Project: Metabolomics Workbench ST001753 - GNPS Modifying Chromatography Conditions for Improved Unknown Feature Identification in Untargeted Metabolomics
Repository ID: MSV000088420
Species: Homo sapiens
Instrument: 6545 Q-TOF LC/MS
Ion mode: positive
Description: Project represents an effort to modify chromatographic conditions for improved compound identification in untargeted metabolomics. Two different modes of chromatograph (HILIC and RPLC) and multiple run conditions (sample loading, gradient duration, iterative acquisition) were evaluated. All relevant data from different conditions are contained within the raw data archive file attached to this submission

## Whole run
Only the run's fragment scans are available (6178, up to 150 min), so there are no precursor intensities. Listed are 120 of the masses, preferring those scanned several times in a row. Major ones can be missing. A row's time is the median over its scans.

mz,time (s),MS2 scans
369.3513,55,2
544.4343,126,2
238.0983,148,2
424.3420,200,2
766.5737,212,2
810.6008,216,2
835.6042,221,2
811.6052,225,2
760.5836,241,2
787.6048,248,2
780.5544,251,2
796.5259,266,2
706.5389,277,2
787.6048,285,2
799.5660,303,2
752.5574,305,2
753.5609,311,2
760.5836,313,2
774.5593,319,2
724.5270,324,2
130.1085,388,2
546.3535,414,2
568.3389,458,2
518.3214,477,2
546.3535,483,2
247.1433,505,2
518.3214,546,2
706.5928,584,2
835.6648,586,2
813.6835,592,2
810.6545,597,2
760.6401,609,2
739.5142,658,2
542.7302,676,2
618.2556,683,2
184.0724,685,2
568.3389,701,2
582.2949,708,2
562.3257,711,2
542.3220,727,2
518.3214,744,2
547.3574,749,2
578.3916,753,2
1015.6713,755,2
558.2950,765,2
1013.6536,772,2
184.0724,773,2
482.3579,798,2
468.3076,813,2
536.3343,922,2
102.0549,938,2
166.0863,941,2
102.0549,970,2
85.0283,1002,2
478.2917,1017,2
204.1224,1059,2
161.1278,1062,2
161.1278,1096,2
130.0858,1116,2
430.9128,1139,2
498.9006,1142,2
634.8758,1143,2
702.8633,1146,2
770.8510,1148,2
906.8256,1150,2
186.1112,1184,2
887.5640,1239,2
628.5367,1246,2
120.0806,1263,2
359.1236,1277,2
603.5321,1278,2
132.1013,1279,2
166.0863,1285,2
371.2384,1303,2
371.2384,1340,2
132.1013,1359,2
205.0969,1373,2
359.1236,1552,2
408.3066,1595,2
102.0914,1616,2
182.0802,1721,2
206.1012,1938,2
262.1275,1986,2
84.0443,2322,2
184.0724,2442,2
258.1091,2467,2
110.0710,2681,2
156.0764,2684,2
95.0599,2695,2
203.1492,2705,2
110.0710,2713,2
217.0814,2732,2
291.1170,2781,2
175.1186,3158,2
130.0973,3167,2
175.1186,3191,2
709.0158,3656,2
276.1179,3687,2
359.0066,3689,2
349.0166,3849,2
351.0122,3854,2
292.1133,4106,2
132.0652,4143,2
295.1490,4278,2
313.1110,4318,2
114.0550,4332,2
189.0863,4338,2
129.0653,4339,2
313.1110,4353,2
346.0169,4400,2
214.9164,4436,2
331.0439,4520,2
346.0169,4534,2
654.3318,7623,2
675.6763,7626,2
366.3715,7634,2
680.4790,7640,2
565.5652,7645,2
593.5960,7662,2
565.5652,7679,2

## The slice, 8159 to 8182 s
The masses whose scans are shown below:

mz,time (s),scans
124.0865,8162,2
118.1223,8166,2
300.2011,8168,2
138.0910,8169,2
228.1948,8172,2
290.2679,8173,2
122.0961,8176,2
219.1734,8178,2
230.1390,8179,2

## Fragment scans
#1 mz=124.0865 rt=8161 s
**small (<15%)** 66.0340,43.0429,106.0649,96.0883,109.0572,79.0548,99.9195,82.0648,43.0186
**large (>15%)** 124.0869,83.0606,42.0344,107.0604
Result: Ion formula C6H10N3+; adduct and structure open. (p = 1.00).
Peak assignments: 124.0869 = precursor; 107.0604 = C6H7N2+ (NH3 lost); 83.0606 = C4H7N2+ (C2H3N lost); 66.0340 = C4H4N+ (C2H6N2 lost); 42.0344 = C2H4N+ (C4H6N2 lost)

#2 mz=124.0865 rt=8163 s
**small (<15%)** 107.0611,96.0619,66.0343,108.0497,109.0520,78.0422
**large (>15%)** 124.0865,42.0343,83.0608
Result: Ion formula C6H10N3+; adduct and structure open. (p = 0.98).
Peak assignments: 124.0865 = precursor; 107.0611 = C6H7N2+ (NH3 lost); 83.0608 = C4H7N2+ (C2H3N lost); 42.0343 = C2H4N+ (C4H6N2 lost)

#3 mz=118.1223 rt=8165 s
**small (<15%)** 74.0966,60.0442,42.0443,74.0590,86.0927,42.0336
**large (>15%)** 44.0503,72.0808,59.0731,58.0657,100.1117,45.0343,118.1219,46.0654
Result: [M+H]+ of C6H15NO. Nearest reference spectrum N,N-Diethylethanolamine, CCN(CC)CCO; the fit is partial, so an isomer is as likely. Belongs to Organic nitrogen compounds / Organonitrogen compounds.
Peak assignments: 118.1219 = precursor; 100.1117 = C6H14N+ (H2O lost); 74.0966 = C4H12N+ (C2H4O lost); 72.0808 = C4H10N+ (C2H6O lost); 58.0657 = C3H8N+ (C3H8O lost); 46.0654 = C2H8N+ (C4H8O lost); 45.0343 = C2H5O+ (C4H11N lost); 44.0503 = C2H6N+ (C4H10O lost)

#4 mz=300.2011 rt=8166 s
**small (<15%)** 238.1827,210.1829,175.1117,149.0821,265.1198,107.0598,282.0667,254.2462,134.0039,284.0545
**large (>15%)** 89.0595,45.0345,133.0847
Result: Likely Hexaethylene glycol, OCCOCCOCCOCCOCCOCCO (C12H26O7, [M+NH4]+). (p = 0.89).
Peak assignments: 133.0847 = C6H13O3+; 89.0595 = C4H9O2+
Structure candidates for C12H26O7 [M+NH4]+, most likely first: Hexaethylene glycol, OCCOCCOCCOCCOCCOCCO (0.89); other (0.11)

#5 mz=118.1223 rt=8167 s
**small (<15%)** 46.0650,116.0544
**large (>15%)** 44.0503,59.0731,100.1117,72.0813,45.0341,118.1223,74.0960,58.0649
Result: N,N-Diethylethanolamine, C6H15NO, [M+H]+, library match (level 2). SMILES CCN(CC)CCO. Belongs to Organic nitrogen compounds / Organonitrogen compounds.
Peak assignments: 118.1223 = precursor; 100.1117 = C6H14N+ (H2O lost); 74.0960 = C4H12N+ (C2H4O lost); 72.0813 = C4H10N+ (C2H6O lost); 58.0649 = C3H8N+ (C3H8O lost); 46.0650 = C2H8N+ (C4H8O lost); 45.0341 = C2H5O+ (C4H11N lost); 44.0503 = C2H6N+ (C4H10O lost)

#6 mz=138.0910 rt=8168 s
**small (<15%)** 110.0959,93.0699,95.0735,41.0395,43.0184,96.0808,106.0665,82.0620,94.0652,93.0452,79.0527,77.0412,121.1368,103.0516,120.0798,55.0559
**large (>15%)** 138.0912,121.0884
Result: C8H12NO+; most likely C8H11NO as [M+H]+. No structure assigned. (p = 0.73).
Peak assignments: 138.0912 = precursor; 121.0884 = C8H11N+•; 110.0959 = C7H12N+ (CO lost); 96.0808 = C6H10N+ (C2H2O lost); 94.0652 = C6H8N+ (C2H4O lost); 93.0699 = C7H9+ (CH3NO lost); 43.0184 = C2H3O+ (C6H9N lost); 41.0395 = C3H5+ (C5H7NO lost)
Structure candidates, most likely first: 2,4,6-Trimethylpyridine 1-oxide, Cc1cc(C)[n+]([O-])c(C)c1 as [M+H]+ (0.25); 1-hydroxy-2,4,5-trimethylpyridin-1-ium, Cc1cc(C)[n+](O)cc1C as [M]+ (0.13); 1-hydroxy-2,3,6-trimethylpyridin-1-ium, Cc1ccc(C)[n+](O)c1C as [M]+ (0.09); 1-hydroxy-2,3,4-trimethylpyridin-1-ium, Cc1cc[n+](O)c(C)c1C as [M]+ (0.07); 2,3,5-trimethyl-1-oxidopyridin-1-ium, Cc1cc(C)c(C)[n+]([O-])c1 as [M+H]+ (0.04); other (0.42)

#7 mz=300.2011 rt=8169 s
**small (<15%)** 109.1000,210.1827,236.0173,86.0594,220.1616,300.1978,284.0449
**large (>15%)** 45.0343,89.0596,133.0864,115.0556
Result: Likely Hexaethylene glycol, OCCOCCOCCOCCOCCOCCO (C12H26O7, [M+NH4]+). (p = 0.89).
Peak assignments: 300.1978 = precursor; 133.0864 = C6H13O3+; 109.1000 = C8H13+; 89.0596 = C4H9O2+; 45.0343 = C2H5O+
Structure candidates for C12H26O7 [M+NH4]+, most likely first: Hexaethylene glycol, OCCOCCOCCOCCOCCOCCO (0.89); other (0.11)

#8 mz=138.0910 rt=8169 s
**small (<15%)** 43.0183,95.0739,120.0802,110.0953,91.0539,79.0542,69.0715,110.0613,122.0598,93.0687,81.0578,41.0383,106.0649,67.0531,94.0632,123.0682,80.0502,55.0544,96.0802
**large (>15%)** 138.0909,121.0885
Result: C8H12NO+; most likely C8H11NO as [M+H]+. No structure assigned. (p = 0.72).
Peak assignments: 138.0909 = precursor; 122.0598 = C7H8NO+ (CH4 lost); 121.0885 = C8H11N+•; 120.0802 = C8H10N+ (H2O lost); 110.0953 = C7H12N+ (CO lost); 106.0649 = C7H8N+ (CH4O lost); 93.0687 = C7H9+ (CH3NO lost); 91.0539 = C7H7+ (CH5NO lost); 79.0542 = C6H7+ (C2H5NO lost); 67.0531 = C5H7+ (C3H5NO lost); 43.0183 = C2H3O+ (C6H9N lost); 41.0383 = C3H5+ (C5H7NO lost)
Structure candidates, most likely first: 2,4,6-Trimethylpyridine 1-oxide, Cc1cc(C)[n+]([O-])c(C)c1 as [M+H]+ (0.25); 1-hydroxy-2,4,5-trimethylpyridin-1-ium, Cc1cc(C)[n+](O)cc1C as [M]+ (0.13); 1-hydroxy-2,3,6-trimethylpyridin-1-ium, Cc1ccc(C)[n+](O)c1C as [M]+ (0.09); 1-hydroxy-2,3,4-trimethylpyridin-1-ium, Cc1cc[n+](O)c(C)c1C as [M]+ (0.07); 2,3,5-trimethyl-1-oxidopyridin-1-ium, Cc1cc(C)c(C)[n+]([O-])c1 as [M+H]+ (0.04); other (0.42)

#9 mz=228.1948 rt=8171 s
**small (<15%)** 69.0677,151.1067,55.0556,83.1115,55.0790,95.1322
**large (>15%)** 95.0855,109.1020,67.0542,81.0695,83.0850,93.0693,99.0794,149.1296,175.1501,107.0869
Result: Ion formula C13H26NO2+; adduct and structure open. (p = 1.00).
Peak assignments: 109.1020 = C8H13+; 99.0794 = C6H11O+; 95.0855 = C7H11+; 93.0693 = C7H9+; 83.0850 = C6H11+; 81.0695 = C6H9+; 67.0542 = C5H7+

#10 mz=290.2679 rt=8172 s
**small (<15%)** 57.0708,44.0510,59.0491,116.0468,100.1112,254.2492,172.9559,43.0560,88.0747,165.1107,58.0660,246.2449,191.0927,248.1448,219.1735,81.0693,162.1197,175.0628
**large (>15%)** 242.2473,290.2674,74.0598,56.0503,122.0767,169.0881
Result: C16H36NO3+; most likely C16H35NO3 as [M+H]+. No structure assigned. (p = 0.84). Class: Organonitrogen compounds. A better scan would help confirm this.
Peak assignments: 290.2674 = precursor; 242.2473 = C15H32NO+ (CH4O2 lost); 100.1112 = C6H14N+; 88.0747 = C4H10NO+; 81.0693 = C6H9+; 74.0598 = C3H8NO+; 59.0491 = C3H7O+; 58.0660 = C3H8N+; 56.0503 = C3H6N+
Structure candidates for C16H35NO3 [M+H]+, most likely first: N,N-bis(2-hydroxyethyl)dodecan-1-amine oxide, CCCCCCCCCCCC[N+]([O-])(CCO)CCO (0.44); other (0.56)

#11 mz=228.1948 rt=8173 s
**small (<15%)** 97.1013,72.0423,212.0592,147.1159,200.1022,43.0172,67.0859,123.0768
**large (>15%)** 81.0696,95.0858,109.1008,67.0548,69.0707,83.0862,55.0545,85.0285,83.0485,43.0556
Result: Ion formula C13H26NO2+; adduct and structure open. (p = 1.00).
Peak assignments: 147.1159 = C11H15+; 109.1008 = C8H13+; 97.1013 = C7H13+; 95.0858 = C7H11+; 85.0285 = C4H5O2+; 83.0862 = C6H11+; 83.0485 = C5H7O+; 81.0696 = C6H9+; 69.0707 = C5H9+; 67.0548 = C5H7+; 55.0545 = C4H7+

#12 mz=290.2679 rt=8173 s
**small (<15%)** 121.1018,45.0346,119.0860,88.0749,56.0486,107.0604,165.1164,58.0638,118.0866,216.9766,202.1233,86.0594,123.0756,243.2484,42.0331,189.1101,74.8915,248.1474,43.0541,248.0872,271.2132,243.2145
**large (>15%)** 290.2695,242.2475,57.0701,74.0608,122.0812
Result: C16H36NO3+; most likely C16H35NO3 as [M+H]+. No structure assigned. (p = 0.84). Class: Organonitrogen compounds.
Peak assignments: 290.2695 = precursor; 242.2475 = C15H32NO+ (CH4O2 lost); 122.0812 = C4H12NO3+; 121.1018 = C9H13+; 119.0860 = C9H11+; 118.0866 = C5H12NO2+; 88.0749 = C4H10NO+; 86.0594 = C4H8NO+; 74.0608 = C3H8NO+; 57.0701 = C4H9+; 56.0486 = C3H6N+; 42.0331 = C2H4N+
Structure candidates for C16H35NO3 [M+H]+, most likely first: N,N-bis(2-hydroxyethyl)dodecan-1-amine oxide, CCCCCCCCCCCC[N+]([O-])(CCO)CCO (0.49); other (0.51)

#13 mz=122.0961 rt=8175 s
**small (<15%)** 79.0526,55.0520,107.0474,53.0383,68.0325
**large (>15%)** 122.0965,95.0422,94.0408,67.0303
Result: Ion formula probably C8H12N+. This spectrum alone may not be enough to confirm it.

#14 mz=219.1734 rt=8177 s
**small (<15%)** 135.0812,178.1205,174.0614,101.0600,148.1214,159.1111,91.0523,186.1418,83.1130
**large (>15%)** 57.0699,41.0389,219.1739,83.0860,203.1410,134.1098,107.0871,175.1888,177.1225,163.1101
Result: Ion formula probably C15H23O+. (p = 0.88).
Peak assignments: 219.1739 = precursor; 83.0860 = C6H11+; 57.0699 = C4H9+; 41.0389 = C3H5+

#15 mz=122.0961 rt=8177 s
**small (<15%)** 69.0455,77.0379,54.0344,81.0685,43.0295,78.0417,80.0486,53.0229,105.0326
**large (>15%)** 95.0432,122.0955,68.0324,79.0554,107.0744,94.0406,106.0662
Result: Ion formula probably C8H12N+. This spectrum alone may not be enough to confirm it.

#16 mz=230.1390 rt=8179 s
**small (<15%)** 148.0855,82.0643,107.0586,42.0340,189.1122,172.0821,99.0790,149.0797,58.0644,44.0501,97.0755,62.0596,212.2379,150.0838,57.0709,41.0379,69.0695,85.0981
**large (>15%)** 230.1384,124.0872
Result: Ion formula C12H16N5+; adduct and structure open. (p = 0.94). Class: Diazines.
Peak assignments: 230.1384 = precursor; 189.1122 = C10H13N4+ (C2H3N lost); 124.0872 = C6H10N3+; 97.0755 = C5H9N2+; 82.0643 = C5H8N+; 69.0695 = C5H9+; 58.0644 = C3H8N+; 44.0501 = C2H6N+; 42.0340 = C2H4N+; 41.0379 = C3H5+

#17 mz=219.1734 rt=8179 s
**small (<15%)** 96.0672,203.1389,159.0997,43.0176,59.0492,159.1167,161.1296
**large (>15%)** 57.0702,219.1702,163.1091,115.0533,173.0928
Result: C15H23O+; most likely C15H22O as [M+H]+. No structure assigned. (p = 0.93).
Peak assignments: 159.1167 = C12H15+ (C3H8O lost); 115.0533 = C9H7+; 59.0492 = C3H7O+; 57.0702 = C4H9+; 43.0176 = C2H3O+
Structure candidates for C15H22O [M+H]+, most likely first: 3,5-Di-tert-butylbenzaldehyde, CC(C)(C)c1cc(C=O)cc(C(C)(C)C)c1 (0.13); other (0.87)

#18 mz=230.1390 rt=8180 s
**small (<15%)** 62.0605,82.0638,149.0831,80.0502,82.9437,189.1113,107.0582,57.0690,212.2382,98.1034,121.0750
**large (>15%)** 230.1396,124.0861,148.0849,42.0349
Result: Ion formula probably C12H16N5+. This spectrum alone may not be enough to confirm it.

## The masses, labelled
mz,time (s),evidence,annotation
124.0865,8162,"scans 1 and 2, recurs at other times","C6H10N3+ (perhaps background, or a peak's tail)"
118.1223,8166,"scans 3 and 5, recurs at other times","putatively N,N-Diethylethanolamine, C6H15NO [M+H]+, usually a lab contaminant (perhaps background, or a peak's tail)"
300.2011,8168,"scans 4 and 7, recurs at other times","likely Hexaethylene glycol, C12H26O7 [M+NH4]+, usually a lab contaminant (perhaps background, or a peak's tail)"
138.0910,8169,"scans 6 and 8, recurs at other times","probably C8H11NO [M+H]+ (perhaps background, or a peak's tail)"
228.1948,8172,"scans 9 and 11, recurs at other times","C13H26NO2+ (perhaps background, or a peak's tail)"
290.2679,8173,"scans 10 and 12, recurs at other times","probably C16H35NO3 [M+H]+ (perhaps background, or a peak's tail)"
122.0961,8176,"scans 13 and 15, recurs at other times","tentatively C8H12N+ (perhaps background, or a peak's tail)"
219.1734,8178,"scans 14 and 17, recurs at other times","probably C15H22O [M+H]+ (perhaps background, or a peak's tail)"
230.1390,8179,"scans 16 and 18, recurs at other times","C12H16N5+ (perhaps background, or a peak's tail)"